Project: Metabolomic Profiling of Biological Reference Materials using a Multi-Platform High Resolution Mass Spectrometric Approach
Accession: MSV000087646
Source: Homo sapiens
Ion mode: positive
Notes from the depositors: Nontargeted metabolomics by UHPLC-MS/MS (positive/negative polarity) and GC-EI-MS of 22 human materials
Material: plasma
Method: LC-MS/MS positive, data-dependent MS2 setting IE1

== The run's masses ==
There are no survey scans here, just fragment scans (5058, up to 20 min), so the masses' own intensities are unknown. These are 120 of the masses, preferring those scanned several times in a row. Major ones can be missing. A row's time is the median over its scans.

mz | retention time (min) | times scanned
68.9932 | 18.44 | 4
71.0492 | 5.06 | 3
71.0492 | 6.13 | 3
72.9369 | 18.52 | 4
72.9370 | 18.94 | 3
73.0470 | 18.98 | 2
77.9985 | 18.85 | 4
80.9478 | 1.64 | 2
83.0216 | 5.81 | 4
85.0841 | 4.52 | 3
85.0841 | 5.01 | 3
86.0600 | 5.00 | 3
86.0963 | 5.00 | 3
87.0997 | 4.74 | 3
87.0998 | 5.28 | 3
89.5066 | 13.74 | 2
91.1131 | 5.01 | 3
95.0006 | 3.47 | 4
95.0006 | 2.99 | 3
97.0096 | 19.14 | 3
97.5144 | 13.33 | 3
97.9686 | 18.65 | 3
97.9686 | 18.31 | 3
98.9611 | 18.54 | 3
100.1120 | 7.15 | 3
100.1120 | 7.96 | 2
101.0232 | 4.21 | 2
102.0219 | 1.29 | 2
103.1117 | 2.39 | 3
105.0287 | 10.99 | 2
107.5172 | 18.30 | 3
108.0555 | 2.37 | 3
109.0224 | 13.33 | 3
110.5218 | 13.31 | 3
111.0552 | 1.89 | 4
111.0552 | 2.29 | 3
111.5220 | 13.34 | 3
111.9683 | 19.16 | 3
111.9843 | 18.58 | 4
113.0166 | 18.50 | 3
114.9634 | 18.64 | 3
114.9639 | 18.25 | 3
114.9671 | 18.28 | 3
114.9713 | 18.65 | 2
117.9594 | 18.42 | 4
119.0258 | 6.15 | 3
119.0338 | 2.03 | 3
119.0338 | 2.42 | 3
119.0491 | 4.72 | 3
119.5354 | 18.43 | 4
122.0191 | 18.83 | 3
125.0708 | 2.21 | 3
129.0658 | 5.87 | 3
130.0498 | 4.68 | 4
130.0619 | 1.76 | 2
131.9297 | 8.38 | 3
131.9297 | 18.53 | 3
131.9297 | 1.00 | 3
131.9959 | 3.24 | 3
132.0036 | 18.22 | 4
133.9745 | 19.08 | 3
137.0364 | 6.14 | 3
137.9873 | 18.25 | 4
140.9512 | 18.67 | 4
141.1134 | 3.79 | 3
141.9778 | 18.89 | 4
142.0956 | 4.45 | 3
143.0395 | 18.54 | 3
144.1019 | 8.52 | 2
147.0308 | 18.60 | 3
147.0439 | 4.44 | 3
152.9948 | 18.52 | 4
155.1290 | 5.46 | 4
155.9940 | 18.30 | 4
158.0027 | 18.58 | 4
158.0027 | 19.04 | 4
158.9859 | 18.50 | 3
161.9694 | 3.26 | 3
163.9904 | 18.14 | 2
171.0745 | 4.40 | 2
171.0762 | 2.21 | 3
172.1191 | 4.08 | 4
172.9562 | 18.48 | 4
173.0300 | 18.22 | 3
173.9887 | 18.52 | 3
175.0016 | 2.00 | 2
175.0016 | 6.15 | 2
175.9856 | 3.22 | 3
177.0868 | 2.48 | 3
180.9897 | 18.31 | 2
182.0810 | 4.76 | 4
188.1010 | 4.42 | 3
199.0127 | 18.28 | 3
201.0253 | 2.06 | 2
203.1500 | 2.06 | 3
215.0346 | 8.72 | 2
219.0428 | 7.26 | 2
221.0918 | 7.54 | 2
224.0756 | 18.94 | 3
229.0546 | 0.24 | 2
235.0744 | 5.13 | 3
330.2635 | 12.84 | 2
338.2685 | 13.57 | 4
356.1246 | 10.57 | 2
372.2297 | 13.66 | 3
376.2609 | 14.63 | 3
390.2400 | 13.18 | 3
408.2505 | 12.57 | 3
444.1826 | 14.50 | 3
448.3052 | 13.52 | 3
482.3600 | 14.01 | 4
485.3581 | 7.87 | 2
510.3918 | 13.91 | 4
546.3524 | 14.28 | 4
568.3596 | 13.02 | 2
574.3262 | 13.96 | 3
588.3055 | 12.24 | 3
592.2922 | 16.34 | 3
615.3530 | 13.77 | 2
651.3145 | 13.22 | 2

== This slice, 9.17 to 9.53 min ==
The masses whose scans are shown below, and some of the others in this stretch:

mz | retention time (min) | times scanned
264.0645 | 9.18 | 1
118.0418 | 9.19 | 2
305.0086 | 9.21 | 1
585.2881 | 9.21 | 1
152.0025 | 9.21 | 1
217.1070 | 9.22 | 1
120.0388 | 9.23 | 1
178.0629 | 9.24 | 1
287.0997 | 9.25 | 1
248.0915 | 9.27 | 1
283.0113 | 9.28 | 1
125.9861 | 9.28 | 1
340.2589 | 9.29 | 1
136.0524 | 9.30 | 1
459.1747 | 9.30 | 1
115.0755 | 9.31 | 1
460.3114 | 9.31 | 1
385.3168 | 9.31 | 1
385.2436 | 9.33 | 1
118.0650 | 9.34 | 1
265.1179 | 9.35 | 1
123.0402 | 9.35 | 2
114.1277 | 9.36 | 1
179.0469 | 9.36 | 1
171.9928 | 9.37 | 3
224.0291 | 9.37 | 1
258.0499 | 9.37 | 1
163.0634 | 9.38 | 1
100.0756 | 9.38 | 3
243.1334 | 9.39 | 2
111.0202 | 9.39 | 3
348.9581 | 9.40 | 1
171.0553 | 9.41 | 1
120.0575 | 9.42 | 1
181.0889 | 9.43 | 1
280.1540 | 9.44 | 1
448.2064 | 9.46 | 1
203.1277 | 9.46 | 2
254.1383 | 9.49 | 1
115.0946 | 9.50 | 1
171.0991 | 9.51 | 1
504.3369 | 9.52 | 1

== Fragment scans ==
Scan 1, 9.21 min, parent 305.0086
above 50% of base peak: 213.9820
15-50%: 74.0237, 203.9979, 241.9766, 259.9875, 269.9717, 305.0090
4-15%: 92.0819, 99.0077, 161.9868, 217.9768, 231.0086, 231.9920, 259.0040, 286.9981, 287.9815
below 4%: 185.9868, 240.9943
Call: Likely formula C11H10Cl2N2O4 ([M+H]+, ion C11H11Cl2N2O4+). Estimated probability 0.96.
Peaks: m/z 305.0090 precursor | m/z 287.9815 C11H8Cl2NO4+ (loss of NH3) | m/z 286.9981 C11H9Cl2N2O3+ (loss of H2O) | m/z 269.9717 C11H6Cl2NO3+ (loss of H2O + NH3) | m/z 259.9875 C10H8Cl2NO3+ (loss of CH3NO) | m/z 259.0040 C10H9Cl2N2O2+ (loss of CH2O2) | m/z 241.9766 C10H6Cl2NO2+ (loss of CH5NO2) | m/z 231.9920 C9H8Cl2NO2+ (loss of C2H3NO2) | m/z 231.0086 C9H9Cl2N2O+ (loss of C2H2O3) | m/z 217.9768 C8H6Cl2NO2+ (loss of C3H5NO2) | m/z 213.9820 C9H6Cl2NO+ (loss of C2H5NO3) | m/z 203.9979 C8H8Cl2NO+ (loss of C3H3NO3) | m/z 161.9868 C6H6Cl2N+ (loss of C5H5NO4) | m/z 99.0077 C4H3O3+ | m/z 74.0237 C2H4NO2+

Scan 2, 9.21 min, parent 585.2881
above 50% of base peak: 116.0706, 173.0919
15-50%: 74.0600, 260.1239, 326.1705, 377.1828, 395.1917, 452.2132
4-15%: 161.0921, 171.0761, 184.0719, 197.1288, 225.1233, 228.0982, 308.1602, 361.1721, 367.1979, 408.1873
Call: Likely formula C25H40N6O10 ([M+H]+, ion C25H41N6O10+). Estimated probability 0.77.
Peaks: m/z 452.2132 C20H30N5O7+ (loss of C5H11NO3) | m/z 377.1828 C18H25N4O5+ | m/z 367.1979 C17H27N4O5+ | m/z 361.1721 C14H25N4O7+ | m/z 326.1705 C15H24N3O5+ | m/z 308.1602 C15H22N3O4+ | m/z 260.1239 C10H18N3O5+ | m/z 228.0982 C9H14N3O4+ | m/z 225.1233 C11H17N2O3+ | m/z 197.1288 C10H17N2O2+ | m/z 184.0719 C7H10N3O3+ | m/z 173.0919 C7H13N2O3+ | m/z 171.0761 C7H11N2O3+ | m/z 161.0921 C6H13N2O3+ | m/z 116.0706 C5H10NO2+ | m/z 74.0600 C3H8NO+

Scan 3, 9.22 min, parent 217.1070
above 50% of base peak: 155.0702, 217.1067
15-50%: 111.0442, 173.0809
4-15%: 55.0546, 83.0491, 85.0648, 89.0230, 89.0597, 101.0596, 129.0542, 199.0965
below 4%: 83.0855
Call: Composition C10H17O5+; not identified further. Estimated probability 0.99.
Peaks: m/z 217.1067 precursor | m/z 199.0965 C10H15O4+ (loss of H2O) | m/z 173.0809 C8H13O4+ (loss of C2H4O) | m/z 155.0702 C8H11O3+ (loss of C2H6O2) | m/z 129.0542 C6H9O3+ (loss of C4H8O2) | m/z 111.0442 C6H7O2+ (loss of C4H10O3) | m/z 101.0596 C5H9O2+ (loss of C5H8O3) | m/z 89.0597 C4H9O2+ (loss of C6H8O3) | m/z 89.0230 C3H5O3+ (loss of C7H12O2) | m/z 85.0648 C5H9O+ (loss of C5H8O4) | m/z 83.0855 C6H11+ (loss of C4H6O5) | m/z 83.0491 C5H7O+ (loss of C5H10O4) | m/z 55.0546 C4H7+ (loss of C6H10O5)

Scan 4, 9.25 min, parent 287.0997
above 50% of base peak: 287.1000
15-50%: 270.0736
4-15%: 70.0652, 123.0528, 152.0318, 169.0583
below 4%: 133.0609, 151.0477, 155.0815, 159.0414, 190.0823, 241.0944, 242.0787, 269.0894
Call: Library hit: Phenylacetylglutamine; C13H16N2O4; [M+Na]+; NC(=O)CCC(NC(=O)Cc1ccccc1)C(=O)O.
Peaks: m/z 287.1000 precursor | m/z 270.0736 C13H13NNaO4+ (loss of NH3) | m/z 169.0583 C5H10N2NaO3+ (loss of C8H6O) | m/z 152.0318 C5H7NNaO3+ (loss of C8H9NO) | m/z 151.0477 C5H8N2NaO2+ (loss of C8H8O2) | m/z 123.0528 C4H8N2NaO+ (loss of C9H8O3)

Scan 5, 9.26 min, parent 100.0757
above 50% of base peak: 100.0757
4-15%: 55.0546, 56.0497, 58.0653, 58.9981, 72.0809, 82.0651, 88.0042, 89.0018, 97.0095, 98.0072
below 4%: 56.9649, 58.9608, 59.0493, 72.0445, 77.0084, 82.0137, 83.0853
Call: Composition C5H10NO+; not identified further. Estimated probability 1.00.
Peaks: m/z 100.0757 precursor | m/z 82.0651 C5H8N+ (loss of H2O) | m/z 72.0809 C4H10N+ (loss of CO) | m/z 72.0445 C3H6NO+ (loss of C2H4) | m/z 59.0493 C3H7O+ (loss of C2H3N) | m/z 58.0653 C3H8N+ (loss of C2H2O) | m/z 56.0497 C3H6N+ (loss of C2H4O) | m/z 55.0546 C4H7+ (loss of CH3NO)
Structure candidates for C5H9NO [M+H]+, most likely first: 0.18 butan-2-one cyanohydrin, CCC(C)(O)C#N | 0.82 other

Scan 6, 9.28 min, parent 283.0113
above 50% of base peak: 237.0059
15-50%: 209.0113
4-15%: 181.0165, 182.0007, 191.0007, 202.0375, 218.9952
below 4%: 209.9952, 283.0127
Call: Best ion formula, uncertain: C11H8ClN2O5+. Estimated probability 0.67.
Peaks: m/z 283.0127 precursor | m/z 237.0059 C10H6ClN2O3+ (loss of CH2O2) | m/z 209.0113 C9H6ClN2O2+ (loss of C2H2O3) | m/z 202.0375 C10H6N2O3+• | m/z 191.0007 C9H4ClN2O+ (loss of C2H4O4) | m/z 182.0007 C8H5ClNO2+ (loss of C3H3NO3) | m/z 181.0165 C8H6ClN2O+ (loss of C3H2O4)

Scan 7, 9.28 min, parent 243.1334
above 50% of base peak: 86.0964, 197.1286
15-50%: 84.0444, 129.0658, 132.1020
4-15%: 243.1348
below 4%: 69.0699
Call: Likely formula C11H18N2O4 ([M+H]+, ion C11H19N2O4+). Estimated probability 0.84.
Peaks: m/z 243.1348 precursor | m/z 197.1286 C10H17N2O2+ (loss of CH2O2) | m/z 132.1020 C6H14NO2+ (loss of C5H5NO2) | m/z 129.0658 C5H9N2O2+ (loss of C6H10O2) | m/z 86.0964 C5H12N+ (loss of C6H7NO4) | m/z 84.0444 C4H6NO+ (loss of C7H13NO3)
Structure candidates for C11H18N2O4 [M+H]+, most likely first: 0.06 3-(5-butan-2-yl-3,6-dioxopiperazin-2-yl)propanoic acid, CCC(C)C1NC(=O)C(CCC(=O)O)NC1=O | 0.06 PyroglutamylIsoleucine, CCC(C)C(NC(=O)C1CCC(=O)N1)C(=O)O | 0.05 Pyroglutamylleucine, CC(C)CC(NC(=O)C1CCC(=O)N1)C(=O)O | 0.83 other

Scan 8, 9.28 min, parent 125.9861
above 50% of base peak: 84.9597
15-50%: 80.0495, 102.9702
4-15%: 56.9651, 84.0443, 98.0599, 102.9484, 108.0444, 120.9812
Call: Reads as calcium adduct ion (CaC3H4NO2+). Estimated probability 0.65.

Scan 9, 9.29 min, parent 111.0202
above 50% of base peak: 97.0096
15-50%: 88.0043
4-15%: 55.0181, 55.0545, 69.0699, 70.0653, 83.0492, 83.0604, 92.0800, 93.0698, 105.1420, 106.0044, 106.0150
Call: Small ions: 55.0181 C3H3O+.

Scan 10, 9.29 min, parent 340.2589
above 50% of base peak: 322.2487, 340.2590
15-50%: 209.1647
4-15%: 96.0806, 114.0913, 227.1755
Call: Likely O=C1CCCCCNC(=O)CCCCCNC(=O)CCCCCN1 (C18H33N3O3, [M+H]+). Estimated probability 0.74.
Peaks: m/z 340.2590 precursor | m/z 322.2487 C18H32N3O2+ (loss of H2O) | m/z 227.1755 C12H23N2O2+ (loss of C6H11NO) | m/z 209.1647 C12H21N2O+ (loss of C6H13NO2) | m/z 114.0913 C6H12NO+ | m/z 96.0806 C6H10N+
Structure candidates for C18H33N3O3 [M+H]+, most likely first: 0.74 O=C1CCCCCNC(=O)CCCCCNC(=O)CCCCCN1 | 0.26 other

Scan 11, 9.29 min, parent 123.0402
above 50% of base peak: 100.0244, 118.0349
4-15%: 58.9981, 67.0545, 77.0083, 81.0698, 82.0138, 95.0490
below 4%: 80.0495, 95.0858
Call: Reads as magnesium adduct ion (MgC4H7N2O+). Estimated probability 0.92.

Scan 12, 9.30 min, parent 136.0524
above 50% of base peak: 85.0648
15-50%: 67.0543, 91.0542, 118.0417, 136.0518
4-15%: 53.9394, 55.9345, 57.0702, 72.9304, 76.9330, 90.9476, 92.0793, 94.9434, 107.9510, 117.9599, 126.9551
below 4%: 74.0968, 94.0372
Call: Neutral losses: H2O to 118.0417. Small ions: 91.0542 C7H7+, 85.0648 C5H9O+, 67.0543 C5H7+, 57.0702 C4H9+.

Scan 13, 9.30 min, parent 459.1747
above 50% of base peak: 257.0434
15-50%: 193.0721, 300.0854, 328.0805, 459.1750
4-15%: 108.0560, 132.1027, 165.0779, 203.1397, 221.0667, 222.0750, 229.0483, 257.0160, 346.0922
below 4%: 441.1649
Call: Ranked ion formulas (unconfirmed): C22H24N6NaO4+ 0.13. Small ions: 108.0560 C5H6N3+.

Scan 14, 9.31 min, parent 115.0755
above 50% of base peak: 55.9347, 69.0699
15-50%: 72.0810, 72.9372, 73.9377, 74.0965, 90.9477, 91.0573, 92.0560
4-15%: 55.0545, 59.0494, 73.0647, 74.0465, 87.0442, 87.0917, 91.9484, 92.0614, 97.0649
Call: Likely formula C6H10O2 ([M+H]+, ion C6H11O2+). Some main peaks are unassigned, so the spectrum may be mixed.

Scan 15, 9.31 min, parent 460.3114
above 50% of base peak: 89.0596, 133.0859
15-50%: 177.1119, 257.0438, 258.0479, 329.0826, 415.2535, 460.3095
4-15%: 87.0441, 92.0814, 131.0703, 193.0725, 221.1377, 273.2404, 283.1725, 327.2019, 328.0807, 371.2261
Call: [M+NH4]+ of C20H42O10; best candidate, uncertain: PEG-10EO, CCOCCOCCOCCOCCOCCOCCOCCOCCOCCO. Estimated probability 0.52. Likely class: Organooxygen compounds.
Peaks: m/z 460.3095 precursor | m/z 415.2535 C18H39O10+ (loss of C2H7N) | m/z 327.2019 C14H31O8+ (loss of C6H15NO2) | m/z 221.1377 C10H21O5+ | m/z 177.1119 C8H17O4+ | m/z 133.0859 C6H13O3+ | m/z 131.0703 C6H11O3+ | m/z 89.0596 C4H9O2+ | m/z 87.0441 C4H7O2+
Structure candidates for C20H42O10 [M+NH4]+, most likely first: 0.52 PEG-10EO, CCOCCOCCOCCOCCOCCOCCOCCOCCOCCO | 0.48 other

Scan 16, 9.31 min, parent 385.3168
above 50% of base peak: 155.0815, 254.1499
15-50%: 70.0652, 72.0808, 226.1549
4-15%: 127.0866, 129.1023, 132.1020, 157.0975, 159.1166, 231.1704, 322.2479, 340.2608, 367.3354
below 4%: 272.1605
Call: Ranked ion formulas (unconfirmed): C20H41N4O3+ 0.26. Small ions: 157.0975 C7H13N2O2+, 155.0815 C7H11N2O2+, 129.1023 C6H13N2O+, 72.0808 C4H10N+, 70.0652 C4H8N+.

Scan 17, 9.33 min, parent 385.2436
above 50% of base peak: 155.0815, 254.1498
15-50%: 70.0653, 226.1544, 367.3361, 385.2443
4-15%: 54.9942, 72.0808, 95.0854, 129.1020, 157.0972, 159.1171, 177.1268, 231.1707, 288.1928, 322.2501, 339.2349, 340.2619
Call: Likely formula C18H32N4O5 ([M+H]+, ion C18H33N4O5+). Estimated probability 0.94. Likely class: Polypeptides.
Peaks: m/z 385.2443 precursor | m/z 254.1498 C12H20N3O3+ (loss of C6H13NO2) | m/z 231.1707 C11H23N2O3+ (loss of C7H10N2O2) | m/z 226.1544 C11H20N3O2+ (loss of C7H13NO3) | m/z 177.1268 C12H17O+ | m/z 159.1171 C12H15+ | m/z 157.0972 C7H13N2O2+ | m/z 155.0815 C7H11N2O2+ | m/z 129.1020 C6H13N2O+ | m/z 95.0854 C7H11+ | m/z 72.0808 C4H10N+ | m/z 70.0653 C4H8N+
Structure candidates for C18H32N4O5 [M+H]+, most likely first: 0.10 CC(C)CC(NC(=O)C(NC(=O)CNC(=O)C1CCCN1)C(C)C)C(=O)O (in silico) | 0.07 CCC(C)C(NC(=O)C(NC(=O)CNC(=O)C1CCCN1)C(C)C)C(=O)O (in silico) | 0.83 other

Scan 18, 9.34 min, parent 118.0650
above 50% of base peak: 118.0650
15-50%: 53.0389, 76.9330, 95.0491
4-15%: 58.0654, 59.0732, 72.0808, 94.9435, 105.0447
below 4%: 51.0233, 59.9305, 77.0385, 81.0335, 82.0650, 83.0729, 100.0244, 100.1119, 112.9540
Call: Composition C8H8N+; not identified further.

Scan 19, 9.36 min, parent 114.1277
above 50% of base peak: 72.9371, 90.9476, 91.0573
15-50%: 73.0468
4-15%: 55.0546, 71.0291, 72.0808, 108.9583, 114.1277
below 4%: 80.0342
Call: Composition C7H16N+; not identified further. Some main peaks are unassigned, so the spectrum may be mixed.

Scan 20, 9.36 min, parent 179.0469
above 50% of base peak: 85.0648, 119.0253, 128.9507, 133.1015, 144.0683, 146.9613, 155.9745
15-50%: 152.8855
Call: Best ion formula, uncertain: C8H12KO2+. This ion alone may not settle the call.

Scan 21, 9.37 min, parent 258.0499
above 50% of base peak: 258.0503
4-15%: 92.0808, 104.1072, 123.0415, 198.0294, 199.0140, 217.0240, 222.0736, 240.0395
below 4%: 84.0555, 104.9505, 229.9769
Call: Ranked ion formulas (unconfirmed): C12H8N3O4+ 0.22. Neutral losses: H2O to 240.0395, HCl to 222.0736, C2H4O2 to 198.0294. Small ions: 84.0555 C3H6N3+.

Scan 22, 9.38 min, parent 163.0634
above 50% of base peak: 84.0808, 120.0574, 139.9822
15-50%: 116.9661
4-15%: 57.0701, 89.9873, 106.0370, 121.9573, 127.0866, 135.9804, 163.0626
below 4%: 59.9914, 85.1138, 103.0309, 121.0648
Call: Neutral losses: HCl to 127.0866, HNCO to 120.0574. Small ions: 127.0866 C6H11N2O+, 84.0808 C5H10N+, 57.0701 C4H9+.

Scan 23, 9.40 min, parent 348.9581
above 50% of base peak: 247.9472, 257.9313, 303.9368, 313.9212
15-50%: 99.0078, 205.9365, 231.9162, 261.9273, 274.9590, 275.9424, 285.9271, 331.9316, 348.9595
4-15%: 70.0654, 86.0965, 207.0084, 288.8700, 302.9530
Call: Likely formula C11H10BrClN2O4 ([M+H]+, ion C11H11BrClN2O4+). Estimated probability 0.91.
Peaks: m/z 348.9595 precursor | m/z 331.9316 C11H8BrClNO4+ (loss of NH3) | m/z 313.9212 C11H6BrClNO3+ (loss of H2O + NH3) | m/z 303.9368 C10H8BrClNO3+ (loss of CH3NO) | m/z 302.9530 C10H9BrClN2O2+ (loss of CH2O2) | m/z 285.9271 C10H6BrClNO2+ (loss of CH5NO2) | m/z 275.9424 C9H8BrClNO2+ (loss of C2H3NO2) | m/z 274.9590 C9H9BrClN2O+ (loss of C2H2O3) | m/z 261.9273 C8H6BrClNO2+ (loss of C3H5NO2) | m/z 257.9313 C9H6BrClNO+ (loss of C2H5NO3) | m/z 247.9472 C8H8BrClNO+ (loss of C3H3NO3) | m/z 231.9162 C7H4BrClNO+ (loss of C4H7NO3) | m/z 205.9365 C6H6BrClN+ (loss of C5H5NO4) | m/z 99.0078 C4H3O3+ | m/z 70.0654 C4H8N+

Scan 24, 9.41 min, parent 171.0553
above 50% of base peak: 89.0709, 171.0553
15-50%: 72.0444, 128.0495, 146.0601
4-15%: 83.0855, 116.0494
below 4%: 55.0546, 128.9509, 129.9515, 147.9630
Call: Neutral losses: HNCO to 128.0495. Small ions: 128.0495 C9H6N+, 116.0494 C8H6N+, 83.0855 C6H11+.

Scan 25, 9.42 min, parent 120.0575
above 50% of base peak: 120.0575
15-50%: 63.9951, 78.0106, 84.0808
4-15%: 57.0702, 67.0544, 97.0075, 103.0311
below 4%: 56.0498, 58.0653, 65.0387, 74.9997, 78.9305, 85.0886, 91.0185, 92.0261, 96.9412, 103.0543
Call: Likely formula C5H10ClN ([M+H]+, ion C5H11ClN+). Estimated probability 0.86.
Peaks: m/z 120.0575 precursor | m/z 103.0311 C5H8Cl+ (loss of NH3) | m/z 92.0261 C3H7ClN+ (loss of C2H4) | m/z 84.0808 C5H10N+ (loss of HCl) | m/z 78.0106 C2H5ClN+ (loss of C3H6) | m/z 74.9997 C3H4Cl+ (loss of C2H7N) | m/z 63.9951 CH3ClN+ (loss of C4H8) | m/z 58.0653 C3H8N+ (loss of C2H3Cl) | m/z 57.0702 C4H9+ (loss of CH2ClN) | m/z 56.0498 C3H6N+ (loss of C2H5Cl)
Structure candidates for C5H10ClN [M+H]+, most likely first: 0.25 3-methylbutanimidoyl chloride, CC(C)CC(=N)Cl | 0.17 2-methylbutanimidoyl chloride, CCC(C)C(=N)Cl | 0.11 1-chloropent-1-en-1-amine, CCCC=C(N)Cl | 0.04 2,2-dimethylpropanimidoyl chloride, CC(C)(C)C(=N)Cl | 0.43 other

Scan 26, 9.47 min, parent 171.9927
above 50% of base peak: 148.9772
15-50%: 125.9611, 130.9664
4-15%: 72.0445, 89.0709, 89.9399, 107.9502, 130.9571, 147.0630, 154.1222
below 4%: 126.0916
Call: Likely inorganic or metal-containing ion. Estimated probability 0.80.

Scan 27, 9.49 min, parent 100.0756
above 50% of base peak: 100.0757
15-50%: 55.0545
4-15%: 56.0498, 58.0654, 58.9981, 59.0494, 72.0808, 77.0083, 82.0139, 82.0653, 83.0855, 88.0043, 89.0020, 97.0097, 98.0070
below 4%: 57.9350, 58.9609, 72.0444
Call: Composition C5H10NO+; not identified further.

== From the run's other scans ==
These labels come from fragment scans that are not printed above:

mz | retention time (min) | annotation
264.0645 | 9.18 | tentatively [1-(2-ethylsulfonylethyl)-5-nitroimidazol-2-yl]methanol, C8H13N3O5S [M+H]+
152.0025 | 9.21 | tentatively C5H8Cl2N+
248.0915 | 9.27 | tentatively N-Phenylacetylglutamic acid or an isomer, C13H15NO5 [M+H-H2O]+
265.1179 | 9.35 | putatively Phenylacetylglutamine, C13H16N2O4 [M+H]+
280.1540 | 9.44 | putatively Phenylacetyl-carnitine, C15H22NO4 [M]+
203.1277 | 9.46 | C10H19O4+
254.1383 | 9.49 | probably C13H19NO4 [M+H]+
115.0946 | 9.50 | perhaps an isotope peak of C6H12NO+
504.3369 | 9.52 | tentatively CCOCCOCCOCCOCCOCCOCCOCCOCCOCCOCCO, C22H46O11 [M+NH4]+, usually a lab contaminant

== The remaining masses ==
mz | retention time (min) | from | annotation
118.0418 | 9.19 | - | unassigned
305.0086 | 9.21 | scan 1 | probably C11H10Cl2N2O4 [M+H]+
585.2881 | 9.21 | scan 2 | probably C25H40N6O10 [M+H]+
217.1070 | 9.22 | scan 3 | C10H17O5+
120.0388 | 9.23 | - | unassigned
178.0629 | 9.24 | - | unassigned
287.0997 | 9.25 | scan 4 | putatively Phenylacetylglutamine, C13H16N2O4 [M+Na]+
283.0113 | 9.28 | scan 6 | tentatively C11H8ClN2O5+
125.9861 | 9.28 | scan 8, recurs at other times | probably a calcium adduct ion (perhaps background, or a peak's tail)
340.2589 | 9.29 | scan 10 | likely O=C1CCCCCNC(=O)CCCCCNC(=O)CCCCCN1, C18H33N3O3 [M+H]+, usually a lab contaminant
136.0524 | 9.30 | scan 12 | unassigned
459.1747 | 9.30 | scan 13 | unassigned
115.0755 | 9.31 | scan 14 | probably C6H10O2 [M+H]+ (the spectrum may be mixed)
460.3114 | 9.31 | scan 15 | tentatively PEG-10EO, C20H42O10 [M+NH4]+, usually a lab contaminant
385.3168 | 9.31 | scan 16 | unassigned
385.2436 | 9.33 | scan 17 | probably C18H32N4O5 [M+H]+
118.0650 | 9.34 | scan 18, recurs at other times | probably C8H8N+ (perhaps background, or a peak's tail)
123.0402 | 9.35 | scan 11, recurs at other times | probably a magnesium adduct ion (perhaps background, or a peak's tail)
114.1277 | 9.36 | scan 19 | probably C7H16N+ (the spectrum may be mixed)
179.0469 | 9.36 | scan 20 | tentatively C8H12KO2+
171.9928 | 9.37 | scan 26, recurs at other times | probably an inorganic or metal-containing ion (perhaps background, or a peak's tail)
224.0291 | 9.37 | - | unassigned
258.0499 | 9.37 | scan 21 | unassigned
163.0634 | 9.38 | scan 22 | unassigned
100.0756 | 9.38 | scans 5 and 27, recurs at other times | C5H10NO+ (perhaps background, or a peak's tail)
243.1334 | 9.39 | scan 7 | probably C11H18N2O4 [M+H]+
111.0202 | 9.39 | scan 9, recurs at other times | unassigned (perhaps background, or a peak's tail)
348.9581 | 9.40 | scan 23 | probably C11H10BrClN2O4 [M+H]+
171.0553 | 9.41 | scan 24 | unassigned
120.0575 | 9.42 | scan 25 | probably C5H10ClN [M+H]+
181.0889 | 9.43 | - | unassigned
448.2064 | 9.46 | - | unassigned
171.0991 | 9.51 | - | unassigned